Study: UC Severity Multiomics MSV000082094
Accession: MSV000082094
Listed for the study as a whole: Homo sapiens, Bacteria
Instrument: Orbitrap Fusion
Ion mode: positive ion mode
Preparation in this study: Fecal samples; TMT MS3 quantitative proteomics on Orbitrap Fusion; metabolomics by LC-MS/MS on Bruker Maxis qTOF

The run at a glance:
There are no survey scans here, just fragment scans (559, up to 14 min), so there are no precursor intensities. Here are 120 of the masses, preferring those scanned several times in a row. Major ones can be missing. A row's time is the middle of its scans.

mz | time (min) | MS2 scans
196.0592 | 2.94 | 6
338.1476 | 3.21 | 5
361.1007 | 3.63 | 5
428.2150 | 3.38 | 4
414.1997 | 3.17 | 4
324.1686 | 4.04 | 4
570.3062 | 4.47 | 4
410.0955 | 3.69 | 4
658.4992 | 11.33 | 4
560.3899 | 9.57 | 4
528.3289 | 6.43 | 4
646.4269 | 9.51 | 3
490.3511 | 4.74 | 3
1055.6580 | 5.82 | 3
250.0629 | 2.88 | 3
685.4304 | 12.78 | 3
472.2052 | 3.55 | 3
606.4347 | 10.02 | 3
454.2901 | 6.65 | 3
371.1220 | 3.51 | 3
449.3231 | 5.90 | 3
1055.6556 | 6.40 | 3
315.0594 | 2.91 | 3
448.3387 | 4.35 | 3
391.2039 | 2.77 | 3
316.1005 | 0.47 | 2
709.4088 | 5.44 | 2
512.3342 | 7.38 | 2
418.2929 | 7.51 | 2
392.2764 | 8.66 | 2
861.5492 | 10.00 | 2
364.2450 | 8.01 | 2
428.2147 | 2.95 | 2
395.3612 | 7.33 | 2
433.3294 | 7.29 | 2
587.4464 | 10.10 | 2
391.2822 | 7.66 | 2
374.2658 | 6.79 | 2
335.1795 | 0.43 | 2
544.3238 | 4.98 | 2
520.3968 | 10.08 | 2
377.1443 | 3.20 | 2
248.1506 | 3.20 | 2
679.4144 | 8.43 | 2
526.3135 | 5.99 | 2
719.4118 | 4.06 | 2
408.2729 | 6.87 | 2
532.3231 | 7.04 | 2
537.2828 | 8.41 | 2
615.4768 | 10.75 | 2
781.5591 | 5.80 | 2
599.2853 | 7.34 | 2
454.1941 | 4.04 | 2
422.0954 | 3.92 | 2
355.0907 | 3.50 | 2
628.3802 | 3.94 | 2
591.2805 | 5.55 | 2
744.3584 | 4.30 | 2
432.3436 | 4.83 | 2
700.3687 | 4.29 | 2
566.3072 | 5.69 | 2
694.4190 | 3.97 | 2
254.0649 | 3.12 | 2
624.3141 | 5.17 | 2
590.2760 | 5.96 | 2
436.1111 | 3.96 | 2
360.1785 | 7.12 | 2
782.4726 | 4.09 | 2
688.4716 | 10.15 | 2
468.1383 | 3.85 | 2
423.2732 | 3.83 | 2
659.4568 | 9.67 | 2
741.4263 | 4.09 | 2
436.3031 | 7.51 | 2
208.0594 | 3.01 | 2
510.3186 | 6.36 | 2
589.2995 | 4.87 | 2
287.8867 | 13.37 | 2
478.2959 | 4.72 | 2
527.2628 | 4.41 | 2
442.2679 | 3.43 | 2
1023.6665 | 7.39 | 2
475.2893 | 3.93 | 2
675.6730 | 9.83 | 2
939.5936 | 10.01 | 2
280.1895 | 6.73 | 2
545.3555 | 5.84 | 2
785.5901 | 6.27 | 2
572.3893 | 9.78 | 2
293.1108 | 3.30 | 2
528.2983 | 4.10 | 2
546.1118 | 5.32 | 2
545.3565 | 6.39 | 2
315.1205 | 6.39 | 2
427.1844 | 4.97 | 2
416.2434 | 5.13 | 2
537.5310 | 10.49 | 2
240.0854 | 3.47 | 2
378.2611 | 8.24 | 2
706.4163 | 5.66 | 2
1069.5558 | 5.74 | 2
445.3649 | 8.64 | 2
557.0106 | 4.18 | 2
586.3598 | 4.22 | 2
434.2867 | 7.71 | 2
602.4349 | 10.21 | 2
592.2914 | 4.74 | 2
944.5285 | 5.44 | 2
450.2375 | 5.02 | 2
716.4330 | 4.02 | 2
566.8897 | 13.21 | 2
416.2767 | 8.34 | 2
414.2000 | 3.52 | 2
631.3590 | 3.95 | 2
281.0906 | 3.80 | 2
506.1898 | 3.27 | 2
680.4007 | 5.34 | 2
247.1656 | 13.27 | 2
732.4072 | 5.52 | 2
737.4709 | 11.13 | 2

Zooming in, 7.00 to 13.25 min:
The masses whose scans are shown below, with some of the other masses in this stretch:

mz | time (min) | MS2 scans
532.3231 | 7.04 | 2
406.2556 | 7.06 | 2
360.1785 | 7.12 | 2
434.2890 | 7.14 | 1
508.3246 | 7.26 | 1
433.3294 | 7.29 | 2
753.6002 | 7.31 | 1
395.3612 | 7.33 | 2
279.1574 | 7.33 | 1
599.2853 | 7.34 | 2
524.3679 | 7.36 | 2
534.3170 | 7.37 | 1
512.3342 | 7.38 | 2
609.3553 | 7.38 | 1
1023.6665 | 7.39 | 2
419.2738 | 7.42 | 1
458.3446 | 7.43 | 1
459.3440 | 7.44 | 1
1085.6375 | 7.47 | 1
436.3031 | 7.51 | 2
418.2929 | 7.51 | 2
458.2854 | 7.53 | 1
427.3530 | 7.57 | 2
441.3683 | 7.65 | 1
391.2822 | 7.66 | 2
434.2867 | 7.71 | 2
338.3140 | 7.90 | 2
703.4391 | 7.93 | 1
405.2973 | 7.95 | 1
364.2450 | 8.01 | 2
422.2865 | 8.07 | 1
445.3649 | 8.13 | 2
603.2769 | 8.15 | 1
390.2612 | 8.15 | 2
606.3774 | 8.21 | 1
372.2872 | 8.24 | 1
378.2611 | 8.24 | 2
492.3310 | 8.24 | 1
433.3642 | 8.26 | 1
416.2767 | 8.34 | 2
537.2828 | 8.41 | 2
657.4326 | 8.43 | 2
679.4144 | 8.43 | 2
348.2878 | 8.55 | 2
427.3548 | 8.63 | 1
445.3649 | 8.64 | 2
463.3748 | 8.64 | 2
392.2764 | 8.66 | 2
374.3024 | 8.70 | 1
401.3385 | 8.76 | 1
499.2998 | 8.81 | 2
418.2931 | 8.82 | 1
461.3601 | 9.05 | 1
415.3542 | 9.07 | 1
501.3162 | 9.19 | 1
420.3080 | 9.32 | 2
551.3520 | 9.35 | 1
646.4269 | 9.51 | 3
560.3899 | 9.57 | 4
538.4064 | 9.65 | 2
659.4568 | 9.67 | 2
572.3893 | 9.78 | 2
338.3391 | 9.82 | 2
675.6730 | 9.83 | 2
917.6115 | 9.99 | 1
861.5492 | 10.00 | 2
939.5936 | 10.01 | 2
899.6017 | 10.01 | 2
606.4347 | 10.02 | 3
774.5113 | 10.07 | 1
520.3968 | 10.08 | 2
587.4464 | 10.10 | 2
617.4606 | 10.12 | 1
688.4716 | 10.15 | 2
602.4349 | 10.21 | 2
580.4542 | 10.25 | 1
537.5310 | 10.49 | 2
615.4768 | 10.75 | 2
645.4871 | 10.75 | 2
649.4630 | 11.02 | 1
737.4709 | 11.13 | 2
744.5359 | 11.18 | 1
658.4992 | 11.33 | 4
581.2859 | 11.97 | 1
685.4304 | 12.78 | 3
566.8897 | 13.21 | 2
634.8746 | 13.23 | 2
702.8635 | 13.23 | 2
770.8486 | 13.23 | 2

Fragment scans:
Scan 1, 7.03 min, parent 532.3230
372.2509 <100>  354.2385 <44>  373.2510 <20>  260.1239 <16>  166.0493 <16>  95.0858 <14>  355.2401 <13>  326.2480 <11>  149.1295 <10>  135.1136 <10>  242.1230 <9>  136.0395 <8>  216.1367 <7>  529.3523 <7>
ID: Fragments with one fitting formula: 95.0858 C7H11+. No formula scored well. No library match.

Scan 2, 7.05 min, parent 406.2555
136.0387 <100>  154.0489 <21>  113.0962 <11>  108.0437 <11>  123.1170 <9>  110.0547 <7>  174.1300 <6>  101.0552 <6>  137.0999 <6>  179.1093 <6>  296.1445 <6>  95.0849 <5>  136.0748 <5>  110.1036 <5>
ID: Best ion formula, uncertain: C23H36NO5+.
Fragment ions: 95.0849 C7H11+ | 108.0437 C6H6NO+ | 113.0962 C7H13O+ | 123.1170 C9H15+ | 136.0387 C7H6NO2+ | 136.0748 C8H10NO+ | 154.0489 C7H8NO3+

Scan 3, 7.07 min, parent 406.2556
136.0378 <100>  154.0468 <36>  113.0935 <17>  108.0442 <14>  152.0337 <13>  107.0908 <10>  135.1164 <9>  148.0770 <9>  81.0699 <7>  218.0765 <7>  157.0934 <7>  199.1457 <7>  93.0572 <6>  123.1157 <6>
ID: C23H36NO5+; most likely C23H35NO5 as [M+H]+. No structure assigned.

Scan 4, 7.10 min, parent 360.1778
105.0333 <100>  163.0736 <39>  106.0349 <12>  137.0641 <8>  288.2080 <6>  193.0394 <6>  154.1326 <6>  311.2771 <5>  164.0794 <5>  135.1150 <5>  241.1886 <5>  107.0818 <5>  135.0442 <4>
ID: Best ion formula, uncertain: C20H26NO5+. Another ion of the same compound would help confirm this.
Fragment ions: 105.0333 C7H5O+ | 135.0442 C8H7O2+

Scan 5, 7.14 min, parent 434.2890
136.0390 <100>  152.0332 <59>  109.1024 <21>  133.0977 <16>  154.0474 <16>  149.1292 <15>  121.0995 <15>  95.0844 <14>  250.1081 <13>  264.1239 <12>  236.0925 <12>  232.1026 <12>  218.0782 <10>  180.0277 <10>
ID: Best ion formula, uncertain: C25H40NO5+.
Fragment ions: 95.0844 C7H11+ | 152.0332 C7H6NO3+ | 236.0925 C12H14NO4+ (loss of C13H26O) | 250.1081 C13H16NO4+ (loss of C12H24O) | 264.1239 C14H18NO4+ (loss of C11H22O)

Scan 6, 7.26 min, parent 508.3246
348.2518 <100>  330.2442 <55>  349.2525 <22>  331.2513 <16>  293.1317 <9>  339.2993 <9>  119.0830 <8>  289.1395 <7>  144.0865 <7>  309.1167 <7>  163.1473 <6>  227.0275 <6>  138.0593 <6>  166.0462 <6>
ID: Best ion formula, uncertain: C28H46NO7+.
Fragment ions: 163.1473 C12H19+ | 330.2442 C21H32NO2+ (loss of C7H14O5) | 331.2513 C21H33NO2+• | 348.2518 C21H34NO3+ (loss of C7H12O4)

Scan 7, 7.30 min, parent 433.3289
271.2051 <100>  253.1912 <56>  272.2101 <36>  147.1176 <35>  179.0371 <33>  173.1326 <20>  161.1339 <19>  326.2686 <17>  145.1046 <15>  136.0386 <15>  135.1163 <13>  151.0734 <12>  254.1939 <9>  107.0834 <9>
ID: Ion formula C27H45O4+; adduct and structure open.

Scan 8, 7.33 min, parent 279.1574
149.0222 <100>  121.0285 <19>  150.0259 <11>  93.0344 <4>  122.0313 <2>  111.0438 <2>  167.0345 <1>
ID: C16H23O4+; most likely C16H22O4 as [M+H]+. No structure assigned.
Fragment ions: 121.0285 C7H5O2+ (loss of C9H18O2) | 149.0222 C8H5O3+ (loss of C8H18O)

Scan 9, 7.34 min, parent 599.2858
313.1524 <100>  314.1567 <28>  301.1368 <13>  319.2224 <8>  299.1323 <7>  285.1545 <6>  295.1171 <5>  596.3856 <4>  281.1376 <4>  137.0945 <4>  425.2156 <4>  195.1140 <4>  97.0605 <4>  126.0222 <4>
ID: C34H39N4O6+; most likely C34H38N4O6 as [M+H]+. No structure assigned. Class: Tetrapyrroles and derivatives.
Candidates for C34H38N4O6 [M+H]+, with the chance of each: C=CC1=C(C)C(=Cc2[nH]c(Cc3[nH]c(C=C4NC(=O)C(C)=C4C=C)c(C)c3CCC(=O)O)c(CCC(=O)OC)c2C)NC1=O 8% | C=CC1=C(C)C(=O)NC1=Cc1[nH]c(C(C)c2[nH]c(C=C3NC(=O)C(C)=C3C=C)c(C)c2CCC(=O)O)c(CCC(=O)O)c1C 7% | C=CC1=C(C)C(=O)NC1=Cc1[nH]c(Cc2[nH]c(C=C3NC(=O)C(C)=C3C=C)c(C)c2CCC(=O)OC)c(CCC(=O)O)c1C 5% | C=CC1=C(C)C(=Cc2[nH]c(Cc3[nH]c(C=C4NC(=O)C(C)=C4C=C)c(C)c3CCC(=O)OC)c(CCC(=O)O)c2C)NC1=O 4% | C=CC1=C(C)C(=Cc2[nH]c(C(C)c3[nH]c(C=C4NC(=O)C(C)=C4C=C)c(C)c3CCC(=O)O)c(CCC(=O)O)c2C)NC1=O (in silico) 3% | something else 73%
Fragment ions: 285.1545 C12H21N4O4+ | 425.2156 C23H29N4O4+ (loss of C11H10O2)

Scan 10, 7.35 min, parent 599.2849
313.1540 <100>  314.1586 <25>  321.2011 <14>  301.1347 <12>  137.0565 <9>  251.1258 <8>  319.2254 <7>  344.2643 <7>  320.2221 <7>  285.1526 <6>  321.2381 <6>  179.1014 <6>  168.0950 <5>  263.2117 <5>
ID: C34H39N4O6+; most likely C34H38N4O6 as [M+H]+. No structure assigned. This scan alone may not settle the call.
Candidates for C34H38N4O6 [M+H]+, with the chance of each: C=CC1=C(C)C(=Cc2[nH]c(Cc3[nH]c(C=C4NC(=O)C(C)=C4C=C)c(C)c3CCC(=O)O)c(CCC(=O)OC)c2C)NC1=O 7% | C=CC1=C(C)C(=O)NC1=Cc1[nH]c(C(C)c2[nH]c(C=C3NC(=O)C(C)=C3C=C)c(C)c2CCC(=O)O)c(CCC(=O)O)c1C 6% | C=CC1=C(C)C(=O)NC1=Cc1[nH]c(Cc2[nH]c(C=C3NC(=O)C(C)=C3C=C)c(C)c2CCC(=O)OC)c(CCC(=O)O)c1C 4% | C=CC1=C(C)C(=Cc2[nH]c(Cc3[nH]c(C=C4NC(=O)C(C)=C4C=C)c(C)c3CCC(=O)OC)c(CCC(=O)O)c2C)NC1=O 4% | C=CC1=C(C)C(=Cc2[nH]c(C(C)c3[nH]c(C=C4NC(=O)C(C)=C4C=C)c(C)c3CCC(=O)O)c(CCC(=O)O)c2C)NC1=O (in silico) 3% | something else 76%
Fragment ions: 137.0565 C3H9N2O4+ | 179.1014 C6H15N2O4+ | 263.2117 C16H27N2O+ | 301.1347 C20H17N2O+ | 313.1540 C18H21N2O3+ | 319.2254 C20H31O3+ | 320.2221 C19H30NO3+ | 321.2011 C14H29N2O6+

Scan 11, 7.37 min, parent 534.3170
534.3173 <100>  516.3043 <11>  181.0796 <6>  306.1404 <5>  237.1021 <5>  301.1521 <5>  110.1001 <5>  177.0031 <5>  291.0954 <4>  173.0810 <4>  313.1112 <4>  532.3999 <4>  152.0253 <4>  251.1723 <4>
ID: Ion formula C31H45NNaO5+; adduct and structure open. Another ion of the same compound would help confirm this.

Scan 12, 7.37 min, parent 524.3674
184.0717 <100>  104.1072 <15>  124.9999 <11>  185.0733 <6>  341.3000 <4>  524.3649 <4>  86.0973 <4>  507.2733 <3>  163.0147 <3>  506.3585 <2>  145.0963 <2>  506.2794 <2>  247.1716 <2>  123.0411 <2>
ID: Level 3: LPC 18:0 | C26H54NO7P | [M+H]+.
Fragment ions: 86.0973 C5H12N+ | 104.1072 C5H14NO+ | 124.9999 C2H6O4P+ | 524.3649 C26H55NO7P+ precursor

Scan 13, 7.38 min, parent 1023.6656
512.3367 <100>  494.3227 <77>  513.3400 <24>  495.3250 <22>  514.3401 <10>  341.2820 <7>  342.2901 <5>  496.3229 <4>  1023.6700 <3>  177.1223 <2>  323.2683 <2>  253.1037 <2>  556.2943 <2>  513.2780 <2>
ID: Best ion formula, uncertain: C62H91N2O10+. Class: Steroids and steroid derivatives.
Fragment ions: 341.2820 C24H37O+ | 494.3227 C28H46O7+• | 512.3367 C31H46NO5+ | 1023.6700 C62H91N2O10+ precursor

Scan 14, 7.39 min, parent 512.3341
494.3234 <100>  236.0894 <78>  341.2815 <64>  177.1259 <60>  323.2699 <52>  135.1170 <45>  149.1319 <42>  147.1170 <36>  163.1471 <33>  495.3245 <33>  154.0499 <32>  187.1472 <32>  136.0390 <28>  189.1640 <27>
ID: C31H46NO5+; most likely C31H45NO5 as [M+H]+. No structure assigned.
Candidates for C31H45NO5 [M+H]+, with the chance of each: CC(CCC(=O)Nc1ccc(O)c(C(=O)O)c1)C1CCC2C3CCC4CC(O)CCC4(C)C3CCC12C (in silico) 20% | CC(CCC(=O)Nc1ccc(O)c(C(=O)O)c1)C1CCC2C3C(O)CC4CCCCC4(C)C3CCC12C 5% | something else 75%
Fragment ions: 135.1170 C10H15+ | 136.0390 C7H6NO2+ | 147.1170 C11H15+ | 149.1319 C11H17+ | 154.0499 C7H8NO3+ | 163.1471 C12H19+ | 187.1472 C14H19+ | 189.1640 C14H21+ | 341.2815 C24H37O+ (loss of C7H9NO4) | 494.3234 C31H44NO4+ (loss of H2O)

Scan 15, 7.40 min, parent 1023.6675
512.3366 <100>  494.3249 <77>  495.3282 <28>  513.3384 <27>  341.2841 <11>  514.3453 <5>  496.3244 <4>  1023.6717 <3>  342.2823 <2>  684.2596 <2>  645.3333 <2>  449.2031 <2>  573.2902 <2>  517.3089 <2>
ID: Elutes with scan 14, and together they fit one molecule, C31H45NO5, as [M+H]+ there and [2M+H]+ here. That would make the ion C62H91N2O10+.
Fragment ions: 341.2841 C24H37O+ | 494.3249 C31H44NO4+ | 496.3244 C27H46NO7+ | 512.3366 C31H46NO5+ | 514.3453 C38H44N+ | 1023.6717 C62H91N2O10+ precursor

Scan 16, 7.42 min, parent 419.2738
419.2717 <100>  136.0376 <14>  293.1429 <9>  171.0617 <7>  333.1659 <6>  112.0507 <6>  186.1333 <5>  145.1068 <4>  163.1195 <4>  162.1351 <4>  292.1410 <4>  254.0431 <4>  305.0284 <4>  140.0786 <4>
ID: No formula scored well. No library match.

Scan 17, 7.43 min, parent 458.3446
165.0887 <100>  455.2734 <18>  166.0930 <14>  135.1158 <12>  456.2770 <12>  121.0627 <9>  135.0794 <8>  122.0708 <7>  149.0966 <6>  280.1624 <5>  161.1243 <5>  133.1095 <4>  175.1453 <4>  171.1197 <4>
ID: Fragments with one fitting formula: 149.0966 C10H13O+, 135.1158 C10H15+, 122.0708 C6H8N3+. No formula scored well. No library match.

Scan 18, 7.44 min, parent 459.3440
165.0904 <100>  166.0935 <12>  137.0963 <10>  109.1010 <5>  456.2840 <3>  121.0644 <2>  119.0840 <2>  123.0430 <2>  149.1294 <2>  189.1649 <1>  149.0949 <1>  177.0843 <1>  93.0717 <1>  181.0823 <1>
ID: Ion formula C29H47O4+; adduct and structure open.
Fragment ions: 109.1010 C8H13+ | 137.0963 C9H13O+ | 165.0904 C10H13O2+

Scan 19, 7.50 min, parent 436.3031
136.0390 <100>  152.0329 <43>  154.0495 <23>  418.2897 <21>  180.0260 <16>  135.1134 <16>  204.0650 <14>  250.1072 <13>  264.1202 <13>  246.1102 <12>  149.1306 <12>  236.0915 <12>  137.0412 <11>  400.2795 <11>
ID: Ion formula C25H42NO5+; adduct and structure open. This scan alone may not settle the call.

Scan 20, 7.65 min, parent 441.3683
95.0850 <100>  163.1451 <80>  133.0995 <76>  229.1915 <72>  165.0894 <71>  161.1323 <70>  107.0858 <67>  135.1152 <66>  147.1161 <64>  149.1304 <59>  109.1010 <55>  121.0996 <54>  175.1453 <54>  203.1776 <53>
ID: Ion formula C30H49O2+; adduct and structure open. This scan alone may not settle the call.

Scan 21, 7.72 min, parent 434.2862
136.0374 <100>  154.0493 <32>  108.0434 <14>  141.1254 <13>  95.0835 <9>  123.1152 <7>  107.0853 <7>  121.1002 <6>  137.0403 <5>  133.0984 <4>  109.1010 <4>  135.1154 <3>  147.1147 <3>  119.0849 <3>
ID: C25H40NO5+; most likely C25H39NO5 as [M+H]+. No structure assigned.
Fragment ions: 107.0853 C8H11+ | 108.0434 C6H6NO+ | 109.1010 C8H13+ | 121.1002 C9H13+ | 154.0493 C7H8NO3+

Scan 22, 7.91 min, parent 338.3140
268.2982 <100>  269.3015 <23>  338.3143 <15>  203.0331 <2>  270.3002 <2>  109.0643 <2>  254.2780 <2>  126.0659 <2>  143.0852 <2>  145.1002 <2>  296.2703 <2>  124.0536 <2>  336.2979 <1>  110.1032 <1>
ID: Candidate ion formulas, none certain: C20H40N3O+, score 0.62. Top candidate: [M+H]+ of C20H39N3O. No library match.

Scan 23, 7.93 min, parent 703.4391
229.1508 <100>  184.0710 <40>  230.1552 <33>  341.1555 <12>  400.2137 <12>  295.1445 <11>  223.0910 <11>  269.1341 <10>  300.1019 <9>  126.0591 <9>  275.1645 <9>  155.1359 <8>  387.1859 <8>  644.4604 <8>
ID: No formula scored well. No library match.

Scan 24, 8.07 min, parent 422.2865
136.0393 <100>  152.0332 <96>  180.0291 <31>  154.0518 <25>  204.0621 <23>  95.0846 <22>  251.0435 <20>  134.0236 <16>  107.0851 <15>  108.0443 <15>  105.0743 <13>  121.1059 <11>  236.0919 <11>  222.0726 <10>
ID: C24H40NO5+; most likely C24H39NO5 as [M+H]+. No structure assigned.
Fragment ions: 95.0846 C7H11+ | 107.0851 C8H11+ | 108.0443 C6H6NO+ | 134.0236 C7H4NO2+ | 136.0393 C7H6NO2+ | 152.0332 C7H6NO3+ | 180.0291 C8H6NO4+ | 236.0919 C12H14NO4+ (loss of C12H26O)

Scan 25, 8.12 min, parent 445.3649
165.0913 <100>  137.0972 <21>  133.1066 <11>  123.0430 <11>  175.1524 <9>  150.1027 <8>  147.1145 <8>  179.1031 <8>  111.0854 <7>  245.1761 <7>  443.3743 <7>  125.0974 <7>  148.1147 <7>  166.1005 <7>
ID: Ion formula C29H49O3+; adduct and structure open.
Fragment ions: 123.0430 C7H7O2+ | 165.0913 C10H13O2+

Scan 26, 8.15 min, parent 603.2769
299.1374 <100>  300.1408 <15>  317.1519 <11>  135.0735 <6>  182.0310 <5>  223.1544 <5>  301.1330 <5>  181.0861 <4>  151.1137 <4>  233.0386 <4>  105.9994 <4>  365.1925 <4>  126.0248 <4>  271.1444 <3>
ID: Best ion formula, uncertain: C33H39N4O7+.
Fragment ions: 181.0861 C10H13O3+ | 299.1374 C17H19N2O3+ | 301.1330 C20H17N2O+

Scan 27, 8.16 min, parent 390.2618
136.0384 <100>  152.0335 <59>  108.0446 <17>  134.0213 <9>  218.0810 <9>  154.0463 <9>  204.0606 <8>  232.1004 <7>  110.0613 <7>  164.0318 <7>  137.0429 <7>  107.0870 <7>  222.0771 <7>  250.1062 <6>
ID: C23H36NO4+; most likely C23H35NO4 as [M+H]+. No structure assigned. Class: Benzene and substituted derivatives.
Fragment ions: 108.0446 C6H6NO+ | 136.0384 C7H6NO2+ | 152.0335 C7H6NO3+ | 218.0810 C12H12NO3+ (loss of C11H24O) | 222.0771 C11H12NO4+ (loss of C12H24) | 250.1062 C13H16NO4+ (loss of C10H20)

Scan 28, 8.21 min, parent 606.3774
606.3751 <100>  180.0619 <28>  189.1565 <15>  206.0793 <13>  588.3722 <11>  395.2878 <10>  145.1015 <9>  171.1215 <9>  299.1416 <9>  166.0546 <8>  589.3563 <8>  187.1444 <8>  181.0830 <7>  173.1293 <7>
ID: Precursor loses H2O to 588.3722. Fragments with one fitting formula: 145.1015 C11H13+. No formula scored well. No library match.

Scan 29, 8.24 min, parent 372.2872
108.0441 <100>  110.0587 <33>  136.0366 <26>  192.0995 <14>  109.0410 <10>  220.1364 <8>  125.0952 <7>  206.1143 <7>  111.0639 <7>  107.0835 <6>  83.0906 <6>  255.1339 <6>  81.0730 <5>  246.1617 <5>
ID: C24H38NO2+; most likely C24H37NO2 as [M+H]+. No structure assigned.
Fragment ions: 108.0441 C6H6NO+ | 125.0952 C8H13O+

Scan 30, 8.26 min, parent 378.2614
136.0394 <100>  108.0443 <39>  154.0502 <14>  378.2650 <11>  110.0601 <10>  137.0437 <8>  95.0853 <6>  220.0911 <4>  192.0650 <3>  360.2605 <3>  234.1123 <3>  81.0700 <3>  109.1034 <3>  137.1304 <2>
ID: C22H36NO4+; most likely C22H35NO4 as [M+H]+. No structure assigned.
Candidates for C22H35NO4 [M+H]+, with the chance of each: CCCCCCCCCCCCCCC(=O)Nc1ccc(O)c(C(=O)O)c1 (in silico) 15% | something else 85%
Fragment ions: 95.0853 C7H11+ | 108.0443 C6H6NO+ | 110.0601 C6H8NO+ | 136.0394 C7H6NO2+ | 154.0502 C7H8NO3+ | 378.2650 C22H36NO4+ precursor

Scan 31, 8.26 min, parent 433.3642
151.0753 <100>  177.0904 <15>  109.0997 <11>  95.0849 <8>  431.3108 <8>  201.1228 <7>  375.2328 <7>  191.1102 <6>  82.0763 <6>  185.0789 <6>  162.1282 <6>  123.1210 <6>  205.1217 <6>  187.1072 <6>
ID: Best ion formula, uncertain: C28H49O3+.
Fragment ions: 95.0849 C7H11+ | 151.0753 C9H11O2+ | 177.0904 C11H13O2+ | 205.1217 C13H17O2+

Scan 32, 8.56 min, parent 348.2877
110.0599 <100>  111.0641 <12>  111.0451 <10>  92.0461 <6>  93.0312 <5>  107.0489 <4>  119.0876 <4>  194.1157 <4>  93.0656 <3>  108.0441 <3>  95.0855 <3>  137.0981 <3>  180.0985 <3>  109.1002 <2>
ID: Ion formula C22H38NO2+; adduct and structure open.
Fragment ions: 110.0599 C6H8NO+

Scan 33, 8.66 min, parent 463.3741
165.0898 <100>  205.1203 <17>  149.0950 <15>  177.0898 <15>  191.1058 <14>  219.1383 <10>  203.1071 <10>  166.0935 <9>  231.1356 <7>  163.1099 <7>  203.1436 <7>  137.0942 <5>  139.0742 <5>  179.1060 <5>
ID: C29H51O4+; most likely C29H50O4 as [M+H]+. No structure assigned.
Candidates for C29H50O4 [M+H]+, with the chance of each: Cc1c(C)c2c(c(C)c1O)CCC(C)(CCCC(C)CCCC(C)(O)CCCC(C)(C)O)O2 22% | Cc1c(C)c2c(c(C)c1O)CCC(C)(CCCC(C)CC(O)CC(C)CCCC(C)(C)O)O2 5% | CC1=C(C)C(=O)C(CCC(C)(O)CCCC(C)CCCC(C)CCCC(C)CO)=C(C)C1=O 4% | something else 69%
Fragment ions: 139.0742 C8H11O2+ | 149.0950 C10H13O+ | 165.0898 C10H13O2+ | 177.0898 C11H13O2+ | 179.1060 C11H15O2+ | 191.1058 C12H15O2+ | 203.1071 C13H15O2+ | 203.1436 C14H19O+ | 219.1383 C14H19O2+

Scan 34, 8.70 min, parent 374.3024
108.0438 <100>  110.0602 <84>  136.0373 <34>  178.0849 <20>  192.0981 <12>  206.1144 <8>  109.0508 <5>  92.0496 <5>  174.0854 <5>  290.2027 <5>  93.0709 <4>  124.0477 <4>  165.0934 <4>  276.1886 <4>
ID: C24H40NO2+; most likely C24H39NO2 as [M+H]+. No structure assigned.
Fragment ions: 92.0496 C6H6N+ | 108.0438 C6H6NO+ | 110.0602 C6H8NO+

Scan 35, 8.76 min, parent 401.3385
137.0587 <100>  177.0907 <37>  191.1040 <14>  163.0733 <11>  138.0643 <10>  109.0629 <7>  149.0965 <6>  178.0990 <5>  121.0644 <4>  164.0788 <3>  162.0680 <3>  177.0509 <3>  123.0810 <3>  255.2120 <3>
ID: Ion formula C27H45O2+; adduct and structure open. Class: Prenol lipids.
Fragment ions: 137.0587 C8H9O2+ | 149.0965 C10H13O+ | 177.0907 C11H13O2+

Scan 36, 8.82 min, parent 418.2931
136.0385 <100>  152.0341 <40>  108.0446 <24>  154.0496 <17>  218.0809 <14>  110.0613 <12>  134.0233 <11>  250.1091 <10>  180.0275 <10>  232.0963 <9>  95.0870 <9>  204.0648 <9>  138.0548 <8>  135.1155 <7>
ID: Ion formula C25H40NO4+; adduct and structure open. Class: Benzene and substituted derivatives.
Fragment ions: 108.0446 C6H6NO+ | 134.0233 C7H4NO2+ | 136.0385 C7H6NO2+ | 138.0548 C7H8NO2+ | 152.0341 C7H6NO3+ | 154.0496 C7H8NO3+ | 204.0648 C11H10NO3+ | 218.0809 C12H12NO3+ | 232.0963 C13H14NO3+ (loss of C12H26O)

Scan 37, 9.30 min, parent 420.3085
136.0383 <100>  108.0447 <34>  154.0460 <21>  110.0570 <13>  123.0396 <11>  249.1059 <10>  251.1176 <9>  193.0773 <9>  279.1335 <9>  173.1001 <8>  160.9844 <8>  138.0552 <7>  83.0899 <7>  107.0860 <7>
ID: C25H42NO4+; most likely C25H41NO4 as [M+H]+. No structure assigned.
Fragment ions: 107.0860 C8H11+ | 108.0447 C6H6NO+ | 136.0383 C7H6NO2+ | 138.0552 C7H8NO2+

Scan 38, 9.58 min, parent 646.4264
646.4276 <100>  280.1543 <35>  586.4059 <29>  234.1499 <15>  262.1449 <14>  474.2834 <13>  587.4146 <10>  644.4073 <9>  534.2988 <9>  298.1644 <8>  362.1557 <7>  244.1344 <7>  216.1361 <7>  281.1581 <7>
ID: Best ion formula, uncertain: C35H61NNaO8+.
Fragment ions: 216.1361 C12H19NNaO+ | 234.1499 C14H20NO2+ | 262.1449 C15H20NO3+ | 280.1543 C15H22NO4+ | 298.1644 C15H24NO5+ | 362.1557 C17H25NNaO6+ | 474.2834 C25H41NNaO6+ (loss of C10H20O2) | 586.4059 C33H57NNaO6+ (loss of C2H4O2) | 646.4276 C35H61NNaO8+ precursor

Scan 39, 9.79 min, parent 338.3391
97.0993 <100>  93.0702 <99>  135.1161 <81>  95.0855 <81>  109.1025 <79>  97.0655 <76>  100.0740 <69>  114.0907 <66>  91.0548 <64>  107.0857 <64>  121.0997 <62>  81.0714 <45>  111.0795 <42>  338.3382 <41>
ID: Ion formula C22H44NO+; adduct and structure open.
Fragment ions: 91.0548 C7H7+ | 93.0702 C7H9+ | 95.0855 C7H11+ | 97.0655 C6H9O+ | 107.0857 C8H11+ | 111.0795 C7H11O+ | 114.0907 C6H12NO+ | 135.1161 C10H15+ | 338.3382 C22H44NO+ precursor

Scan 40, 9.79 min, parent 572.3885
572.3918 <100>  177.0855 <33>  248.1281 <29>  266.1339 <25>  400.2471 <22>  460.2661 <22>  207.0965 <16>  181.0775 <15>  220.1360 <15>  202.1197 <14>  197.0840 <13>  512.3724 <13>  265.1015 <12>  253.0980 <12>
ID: Precursor loses C2H4O2 to 512.3724. No formula scored well. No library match.

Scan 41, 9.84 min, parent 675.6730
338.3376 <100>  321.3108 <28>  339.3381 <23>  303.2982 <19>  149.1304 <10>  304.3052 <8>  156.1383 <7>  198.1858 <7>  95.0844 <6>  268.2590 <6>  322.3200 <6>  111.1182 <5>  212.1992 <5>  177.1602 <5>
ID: Ion formula C44H87N2O2+; adduct and structure open. This scan alone may not settle the call. Much of the strong signal is not assigned to this ion.

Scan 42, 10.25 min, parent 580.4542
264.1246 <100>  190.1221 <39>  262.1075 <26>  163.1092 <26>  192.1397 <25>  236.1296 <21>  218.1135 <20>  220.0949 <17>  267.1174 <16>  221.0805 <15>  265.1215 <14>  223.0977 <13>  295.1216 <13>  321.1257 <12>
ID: No formula scored well. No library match.

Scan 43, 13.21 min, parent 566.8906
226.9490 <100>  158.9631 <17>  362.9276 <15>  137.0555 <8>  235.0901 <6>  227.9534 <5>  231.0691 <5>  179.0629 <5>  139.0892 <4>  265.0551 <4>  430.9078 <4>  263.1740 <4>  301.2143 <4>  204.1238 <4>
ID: Reads as salt cluster ion.

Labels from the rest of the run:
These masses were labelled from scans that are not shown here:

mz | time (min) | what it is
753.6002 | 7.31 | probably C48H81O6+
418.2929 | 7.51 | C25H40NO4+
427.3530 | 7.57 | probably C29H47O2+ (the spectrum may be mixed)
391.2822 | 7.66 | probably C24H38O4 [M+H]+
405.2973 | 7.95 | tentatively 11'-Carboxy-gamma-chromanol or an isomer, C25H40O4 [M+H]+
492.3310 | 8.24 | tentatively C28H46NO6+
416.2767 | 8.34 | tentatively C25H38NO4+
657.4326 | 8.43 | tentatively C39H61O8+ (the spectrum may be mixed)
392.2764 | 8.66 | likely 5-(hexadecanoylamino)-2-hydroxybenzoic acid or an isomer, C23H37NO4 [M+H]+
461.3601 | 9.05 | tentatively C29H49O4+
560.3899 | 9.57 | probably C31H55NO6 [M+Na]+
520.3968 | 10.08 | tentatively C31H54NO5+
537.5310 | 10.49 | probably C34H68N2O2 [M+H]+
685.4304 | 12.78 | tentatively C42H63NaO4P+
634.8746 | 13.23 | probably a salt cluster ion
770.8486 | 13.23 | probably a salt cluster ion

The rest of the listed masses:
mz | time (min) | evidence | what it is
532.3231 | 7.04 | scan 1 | not assigned
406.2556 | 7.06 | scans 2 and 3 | probably C23H35NO5 [M+H]+
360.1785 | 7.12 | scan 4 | tentatively C20H26NO5+
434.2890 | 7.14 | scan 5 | tentatively C25H40NO5+
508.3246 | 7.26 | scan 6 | tentatively C28H46NO7+
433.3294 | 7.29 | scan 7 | probably C27H45O4+
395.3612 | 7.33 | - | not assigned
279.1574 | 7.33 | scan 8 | probably C16H22O4 [M+H]+
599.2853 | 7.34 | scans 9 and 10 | probably C34H38N4O6 [M+H]+
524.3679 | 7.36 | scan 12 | LPC 18:0, C26H54NO7P [M+H]+
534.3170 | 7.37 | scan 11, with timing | probably [M+Na]+ of the molecule that gives 512.3342 (C31H45NO5)
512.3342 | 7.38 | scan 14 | probably C31H45NO5 [M+H]+
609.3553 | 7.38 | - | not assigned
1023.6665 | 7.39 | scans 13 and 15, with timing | probably [2M+H]+ of the molecule that gives 512.3342 (C31H45NO5)
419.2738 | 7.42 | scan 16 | not assigned
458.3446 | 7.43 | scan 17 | not assigned
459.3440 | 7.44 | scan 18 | C29H47O4+
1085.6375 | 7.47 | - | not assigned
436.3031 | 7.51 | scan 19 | probably C25H42NO5+
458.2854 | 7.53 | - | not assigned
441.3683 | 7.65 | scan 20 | probably C30H49O2+
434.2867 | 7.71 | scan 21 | probably C25H39NO5 [M+H]+
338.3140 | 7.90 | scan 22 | not assigned
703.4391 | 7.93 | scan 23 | not assigned
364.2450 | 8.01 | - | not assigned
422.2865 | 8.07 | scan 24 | probably C24H39NO5 [M+H]+
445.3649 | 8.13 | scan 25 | C29H49O3+
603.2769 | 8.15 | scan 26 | tentatively C33H39N4O7+
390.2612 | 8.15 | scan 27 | probably C23H35NO4 [M+H]+
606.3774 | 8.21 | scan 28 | not assigned
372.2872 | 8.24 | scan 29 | probably C24H37NO2 [M+H]+
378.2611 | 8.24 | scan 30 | probably C22H35NO4 [M+H]+
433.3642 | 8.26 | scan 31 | tentatively C28H49O3+
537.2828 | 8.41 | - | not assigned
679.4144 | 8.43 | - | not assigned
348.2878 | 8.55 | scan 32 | C22H38NO2+
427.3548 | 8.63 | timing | probably [M+H-2H2O]+ of the molecule that gives 463.3748 (C29H50O4)
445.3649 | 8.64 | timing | probably [M+H-H2O]+ of the molecule that gives 463.3748 (C29H50O4)
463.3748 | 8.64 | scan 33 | probably C29H50O4 [M+H]+
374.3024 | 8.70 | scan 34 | probably C24H39NO2 [M+H]+
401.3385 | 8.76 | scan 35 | C27H45O2+
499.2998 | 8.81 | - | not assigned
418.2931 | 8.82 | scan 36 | C25H40NO4+
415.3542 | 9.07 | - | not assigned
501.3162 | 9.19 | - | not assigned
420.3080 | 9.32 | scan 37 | probably C25H41NO4 [M+H]+
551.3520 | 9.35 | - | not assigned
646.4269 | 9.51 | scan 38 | tentatively C35H61NNaO8+
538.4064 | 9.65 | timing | probably [M+H]+ of the molecule that gives 560.3899 (C31H55NO6)
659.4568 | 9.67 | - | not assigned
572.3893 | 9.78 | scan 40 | not assigned
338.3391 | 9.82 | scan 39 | C22H44NO+
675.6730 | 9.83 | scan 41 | probably C44H87N2O2+ (the spectrum may be mixed)
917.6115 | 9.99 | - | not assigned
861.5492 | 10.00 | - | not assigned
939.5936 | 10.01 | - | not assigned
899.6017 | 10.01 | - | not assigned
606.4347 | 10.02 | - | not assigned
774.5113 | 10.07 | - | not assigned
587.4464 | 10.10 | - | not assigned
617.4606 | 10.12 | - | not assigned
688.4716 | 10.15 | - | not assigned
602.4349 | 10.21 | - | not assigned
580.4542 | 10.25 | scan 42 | not assigned
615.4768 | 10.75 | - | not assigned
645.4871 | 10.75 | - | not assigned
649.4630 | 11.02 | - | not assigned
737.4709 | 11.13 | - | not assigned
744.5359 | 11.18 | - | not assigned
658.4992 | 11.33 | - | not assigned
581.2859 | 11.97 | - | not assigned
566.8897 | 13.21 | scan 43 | probably a salt cluster ion
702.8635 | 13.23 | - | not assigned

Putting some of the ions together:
- At 7.38 min, 3 masses probably come from one molecule, C31H45NO5: 512.3342 [M+H]+, 534.3170 [M+Na]+ and 1023.6665 [2M+H]+.
- At 8.64 min, 3 masses probably come from one molecule, C29H50O4: 463.3748 [M+H]+, 445.3649 [M+H-H2O]+ and 427.3548 [M+H-2H2O]+.
- At 9.57 min, 2 masses probably come from one molecule, C31H55NO6: 560.3899 [M+Na]+ and 538.4064 [M+H]+.